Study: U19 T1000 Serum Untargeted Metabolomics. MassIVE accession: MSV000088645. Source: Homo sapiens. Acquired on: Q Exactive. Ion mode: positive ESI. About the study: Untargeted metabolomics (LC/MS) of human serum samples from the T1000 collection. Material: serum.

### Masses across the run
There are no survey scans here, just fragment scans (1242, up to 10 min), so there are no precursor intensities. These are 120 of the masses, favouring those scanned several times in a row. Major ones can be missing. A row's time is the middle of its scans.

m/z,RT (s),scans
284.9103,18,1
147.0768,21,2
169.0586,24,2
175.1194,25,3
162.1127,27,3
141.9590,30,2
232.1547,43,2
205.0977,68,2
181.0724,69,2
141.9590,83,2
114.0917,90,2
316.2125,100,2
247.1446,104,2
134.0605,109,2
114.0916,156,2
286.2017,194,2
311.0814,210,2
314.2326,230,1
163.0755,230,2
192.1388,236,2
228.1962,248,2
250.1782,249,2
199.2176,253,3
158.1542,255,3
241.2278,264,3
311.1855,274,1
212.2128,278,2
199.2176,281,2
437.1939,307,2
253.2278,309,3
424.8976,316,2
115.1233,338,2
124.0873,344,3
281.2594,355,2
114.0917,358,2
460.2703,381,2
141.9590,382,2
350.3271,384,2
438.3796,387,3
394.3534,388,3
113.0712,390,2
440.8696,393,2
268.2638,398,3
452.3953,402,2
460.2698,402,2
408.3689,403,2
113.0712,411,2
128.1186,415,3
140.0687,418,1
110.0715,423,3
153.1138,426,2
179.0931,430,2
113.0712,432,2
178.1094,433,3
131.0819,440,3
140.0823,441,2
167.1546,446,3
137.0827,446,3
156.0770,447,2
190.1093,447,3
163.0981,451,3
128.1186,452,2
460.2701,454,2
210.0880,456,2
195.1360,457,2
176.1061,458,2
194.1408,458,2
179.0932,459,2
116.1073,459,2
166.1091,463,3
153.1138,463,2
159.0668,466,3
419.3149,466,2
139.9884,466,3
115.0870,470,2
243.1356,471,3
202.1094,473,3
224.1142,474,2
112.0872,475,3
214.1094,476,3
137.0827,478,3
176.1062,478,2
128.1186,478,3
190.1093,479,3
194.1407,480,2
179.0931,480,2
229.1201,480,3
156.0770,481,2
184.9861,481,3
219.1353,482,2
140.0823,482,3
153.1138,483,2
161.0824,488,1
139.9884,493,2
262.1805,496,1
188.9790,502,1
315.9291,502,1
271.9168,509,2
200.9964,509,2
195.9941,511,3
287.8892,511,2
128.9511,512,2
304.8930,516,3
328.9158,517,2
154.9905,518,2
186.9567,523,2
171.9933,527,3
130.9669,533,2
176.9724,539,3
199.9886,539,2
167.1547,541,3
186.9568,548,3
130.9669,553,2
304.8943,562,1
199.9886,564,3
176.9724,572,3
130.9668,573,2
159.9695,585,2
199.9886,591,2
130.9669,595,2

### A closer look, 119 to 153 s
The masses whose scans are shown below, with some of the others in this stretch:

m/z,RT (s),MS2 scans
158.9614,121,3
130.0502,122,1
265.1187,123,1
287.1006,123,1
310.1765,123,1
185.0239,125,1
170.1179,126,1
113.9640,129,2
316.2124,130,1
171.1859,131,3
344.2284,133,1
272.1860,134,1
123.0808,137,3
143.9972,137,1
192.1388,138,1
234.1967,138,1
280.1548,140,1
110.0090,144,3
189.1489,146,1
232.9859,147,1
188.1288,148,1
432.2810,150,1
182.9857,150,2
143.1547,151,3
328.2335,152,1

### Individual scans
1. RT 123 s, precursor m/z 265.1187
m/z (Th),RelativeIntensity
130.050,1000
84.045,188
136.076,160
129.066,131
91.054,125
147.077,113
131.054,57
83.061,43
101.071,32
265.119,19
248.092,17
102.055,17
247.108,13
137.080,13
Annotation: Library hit: Phenylacetylglutamine; C13H16N2O4; [M+H]+; c1ccccc1CC(=O)NC(CCC(N)=O)C(=O)O. Isomers are not excluded. Class: Carboxylic acids and derivatives.
Peak assignments:
83.061: C4H7N2+
84.045: C4H6NO+
91.054: C7H7+ benzyl/tropylium
101.071: C4H9N2O+
102.055: C4H8NO2+
129.066: C5H9N2O2+
130.050: C5H8NO3+ from *C(CCC(N)=O)C(=O)O
136.076: C8H10NO+ from *NC(=O)Cc1ccccc1
147.077: C5H11N2O3+ from *NC(CCC(N)=O)C(=O)O
247.108: C13H15N2O3+ (loss of H2O)
248.092: C13H14NO4+ (loss of NH3)
265.119: C13H17N2O4+ (precursor)

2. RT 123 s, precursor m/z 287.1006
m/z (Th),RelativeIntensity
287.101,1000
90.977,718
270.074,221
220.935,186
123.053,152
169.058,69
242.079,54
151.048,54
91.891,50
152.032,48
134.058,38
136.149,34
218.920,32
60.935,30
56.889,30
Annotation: Elutes with scan 1, and the two masses fit one molecule, C13H16N2O4, as [M+H]+ there and [M+Na]+ here. C13H16N2O4, seen as [M+Na]+; assigned to Phenylacetylglutamine, NC(=O)CCC(NC(=O)Cc1ccccc1)C(=O)O.

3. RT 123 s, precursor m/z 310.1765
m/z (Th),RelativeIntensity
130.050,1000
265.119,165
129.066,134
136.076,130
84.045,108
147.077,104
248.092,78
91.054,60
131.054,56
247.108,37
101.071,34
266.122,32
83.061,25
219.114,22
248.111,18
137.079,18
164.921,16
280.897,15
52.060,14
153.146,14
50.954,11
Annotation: Best ion formula, uncertain: C15H24N3O4+. (p = 0.89). Likely class: Carboxylic acids and derivatives.
Peak assignments:
84.045: C4H6NO+
91.054: C7H7+
129.066: C5H9N2O2+
130.050: C5H8NO3+
136.076: C8H10NO+
147.077: C5H11N2O3+
265.119: C13H17N2O4+ (loss of C2H7N)

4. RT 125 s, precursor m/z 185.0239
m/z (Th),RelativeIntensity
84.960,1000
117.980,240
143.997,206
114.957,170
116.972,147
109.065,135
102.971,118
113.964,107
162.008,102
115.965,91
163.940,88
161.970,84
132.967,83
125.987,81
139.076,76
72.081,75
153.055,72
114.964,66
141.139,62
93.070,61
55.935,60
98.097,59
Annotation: Likely inorganic or metal-containing ion. (p = 0.80)

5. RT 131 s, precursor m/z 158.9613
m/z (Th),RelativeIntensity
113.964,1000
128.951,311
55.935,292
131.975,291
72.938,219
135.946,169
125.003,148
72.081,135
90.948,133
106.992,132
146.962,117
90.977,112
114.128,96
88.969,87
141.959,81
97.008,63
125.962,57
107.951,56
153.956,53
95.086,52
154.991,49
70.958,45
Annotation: Likely salt cluster ion. (p = 0.80)

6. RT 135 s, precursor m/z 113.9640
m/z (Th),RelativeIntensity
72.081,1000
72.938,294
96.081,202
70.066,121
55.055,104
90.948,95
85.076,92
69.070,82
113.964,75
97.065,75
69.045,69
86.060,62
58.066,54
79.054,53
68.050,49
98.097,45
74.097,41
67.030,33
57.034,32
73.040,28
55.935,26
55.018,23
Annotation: Probably not a sample metabolite as such: iron adduct ion, FeC2H4NO+. A better scan would help confirm this. (p = 0.95)

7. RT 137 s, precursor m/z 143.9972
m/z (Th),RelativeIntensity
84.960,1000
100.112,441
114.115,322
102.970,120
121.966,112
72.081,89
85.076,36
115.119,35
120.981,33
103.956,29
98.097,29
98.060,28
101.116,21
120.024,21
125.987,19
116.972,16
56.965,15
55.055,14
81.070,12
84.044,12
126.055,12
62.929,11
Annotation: Unassigned.

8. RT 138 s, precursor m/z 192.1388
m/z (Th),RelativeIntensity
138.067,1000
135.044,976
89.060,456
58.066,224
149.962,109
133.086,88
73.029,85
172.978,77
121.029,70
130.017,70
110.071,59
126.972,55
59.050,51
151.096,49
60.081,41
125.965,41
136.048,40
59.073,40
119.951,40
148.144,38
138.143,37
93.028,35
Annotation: Best ion formula, uncertain: C12H18NO+. The call may need more than this one scan. Much of the strong signal is not assigned to this ion.

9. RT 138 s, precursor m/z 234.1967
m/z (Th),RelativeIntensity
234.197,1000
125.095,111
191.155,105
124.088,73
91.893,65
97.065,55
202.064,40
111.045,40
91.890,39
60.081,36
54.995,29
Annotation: Likely formula C14H23N3 ([M+H]+, ion C14H24N3+). A better scan would help confirm this. (p = 0.75).
Peak assignments:
60.081: C3H10N+
124.088: C6H10N3+
191.155: C12H19N2+ (loss of C2H5N)
234.197: C14H24N3+ (precursor)

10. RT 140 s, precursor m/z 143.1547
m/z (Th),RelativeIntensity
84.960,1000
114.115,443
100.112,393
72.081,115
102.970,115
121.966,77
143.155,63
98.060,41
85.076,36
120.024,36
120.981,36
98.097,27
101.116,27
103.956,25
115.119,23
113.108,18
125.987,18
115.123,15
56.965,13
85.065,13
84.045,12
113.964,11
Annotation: Likely formula C8H18N2 ([M+H]+, ion C8H19N2+). Much of the strong signal is not assigned to this ion.

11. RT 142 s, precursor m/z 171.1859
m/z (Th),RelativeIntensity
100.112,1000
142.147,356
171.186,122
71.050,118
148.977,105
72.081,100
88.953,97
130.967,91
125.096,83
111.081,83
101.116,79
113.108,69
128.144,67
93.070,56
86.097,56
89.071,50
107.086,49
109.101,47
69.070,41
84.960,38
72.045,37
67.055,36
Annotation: Likely formula C10H22N2 ([M+H]+, ion C10H23N2+). (p = 0.86).
Ranked candidates for C10H22N2 [M+H]+:
N,N,N',N'-tetraethylethene-1,2-diamine, CCN(C=CN(CC)CC)CC 0.17
something else 0.83
Peak assignments:
69.070: C5H9+
72.081: C4H10N+ (loss of C6H13N)
86.097: C5H12N+ (loss of C5H11N)
93.070: C7H9+
100.112: C6H14N+ (loss of C4H9N)
113.108: C6H13N2+ (loss of C4H10)
128.144: C8H18N+ (loss of C2H5N)
171.186: C10H23N2+ (precursor)

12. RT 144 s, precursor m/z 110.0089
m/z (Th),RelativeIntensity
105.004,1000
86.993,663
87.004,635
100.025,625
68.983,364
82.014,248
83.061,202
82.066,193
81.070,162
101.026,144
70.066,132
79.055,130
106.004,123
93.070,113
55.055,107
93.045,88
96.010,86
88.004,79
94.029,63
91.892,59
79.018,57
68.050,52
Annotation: Probably not a sample metabolite as such: magnesium adduct ion, MgC3H4NO2+. (p = 0.96)

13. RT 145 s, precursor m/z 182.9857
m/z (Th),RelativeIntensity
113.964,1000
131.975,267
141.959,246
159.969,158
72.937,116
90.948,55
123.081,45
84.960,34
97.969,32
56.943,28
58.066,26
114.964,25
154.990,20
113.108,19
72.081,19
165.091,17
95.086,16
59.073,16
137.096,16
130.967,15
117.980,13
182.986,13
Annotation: Likely inorganic or metal-containing ion. (p = 0.80)

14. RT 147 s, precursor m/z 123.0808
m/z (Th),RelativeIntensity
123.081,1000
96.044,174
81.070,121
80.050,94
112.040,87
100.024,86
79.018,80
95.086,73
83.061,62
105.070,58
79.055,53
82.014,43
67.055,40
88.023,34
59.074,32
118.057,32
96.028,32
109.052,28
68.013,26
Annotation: Likely formula C8H10O ([M+H]+, ion C8H11O+).

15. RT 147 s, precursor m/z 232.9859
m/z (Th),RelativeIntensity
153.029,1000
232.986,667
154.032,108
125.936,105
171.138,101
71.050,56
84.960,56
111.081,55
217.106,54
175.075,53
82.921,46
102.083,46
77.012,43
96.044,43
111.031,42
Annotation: Losses from the precursor: SO3 to 153.029.

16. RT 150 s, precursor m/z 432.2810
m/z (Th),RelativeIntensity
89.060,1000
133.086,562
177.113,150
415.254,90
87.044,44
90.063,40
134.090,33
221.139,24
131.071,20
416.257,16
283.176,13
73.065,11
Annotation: [M+NH4]+ of C18H38O10, probably Nonaethylene glycol, OCCOCCOCCOCCOCCOCCOCCOCCOCCO. (p = 0.88).
Ranked candidates for C18H38O10 [M+NH4]+:
Nonaethylene glycol, OCCOCCOCCOCCOCCOCCOCCOCCOCCO 0.88
something else 0.12
Peak assignments:
87.044: C4H7O2+
89.060: C4H9O2+ from *CCOCCO
133.086: C6H13O3+ from *CCOCCOCCO
177.113: C8H17O4+ from *CCOCCOCCOCCO
415.254: C18H39O10+ (loss of NH3)

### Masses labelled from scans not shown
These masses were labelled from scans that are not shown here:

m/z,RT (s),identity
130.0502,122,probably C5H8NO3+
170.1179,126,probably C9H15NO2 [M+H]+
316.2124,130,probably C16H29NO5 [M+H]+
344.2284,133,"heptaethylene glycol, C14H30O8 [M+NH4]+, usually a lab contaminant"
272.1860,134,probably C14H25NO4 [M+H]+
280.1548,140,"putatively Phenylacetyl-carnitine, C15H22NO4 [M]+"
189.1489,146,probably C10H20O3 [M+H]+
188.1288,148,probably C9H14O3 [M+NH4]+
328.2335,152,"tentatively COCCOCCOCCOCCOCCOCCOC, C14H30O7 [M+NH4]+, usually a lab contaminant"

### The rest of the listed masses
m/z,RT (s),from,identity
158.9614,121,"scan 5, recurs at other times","probably a salt cluster ion (perhaps background, or a peak's tail)"
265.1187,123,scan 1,"putatively Phenylacetylglutamine, C13H16N2O4 [M+H]+"
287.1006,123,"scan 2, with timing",probably [M+Na]+ of the molecule that gives 265.1187 (putatively Phenylacetylglutamine)
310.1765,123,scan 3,tentatively C15H24N3O4+
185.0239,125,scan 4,probably an inorganic or metal-containing ion
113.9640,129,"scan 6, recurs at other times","probably an iron adduct ion (perhaps background, or a peak's tail)"
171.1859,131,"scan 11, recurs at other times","probably C10H22N2 [M+H]+ (perhaps background, or a peak's tail)"
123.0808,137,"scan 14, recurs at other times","probably C8H10O [M+H]+ (perhaps background, or a peak's tail)"
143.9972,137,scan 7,unlabelled
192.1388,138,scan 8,tentatively C12H18NO+ (the spectrum may be mixed)
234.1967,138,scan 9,probably C14H23N3 [M+H]+
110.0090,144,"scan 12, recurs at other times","probably a magnesium adduct ion (perhaps background, or a peak's tail)"
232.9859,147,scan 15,unlabelled
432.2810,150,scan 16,"likely Nonaethylene glycol, C18H38O10 [M+NH4]+, usually a lab contaminant"
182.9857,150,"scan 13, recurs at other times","probably an inorganic or metal-containing ion (perhaps background, or a peak's tail)"
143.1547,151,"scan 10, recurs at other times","probably C8H18N2 [M+H]+ (the spectrum may be mixed) (perhaps background, or a peak's tail)"

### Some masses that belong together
- At 123 s, 2 masses probably come from one molecule, putatively Phenylacetylglutamine (C13H16N2O4): 265.1187 [M+H]+ and 287.1006 [M+Na]+.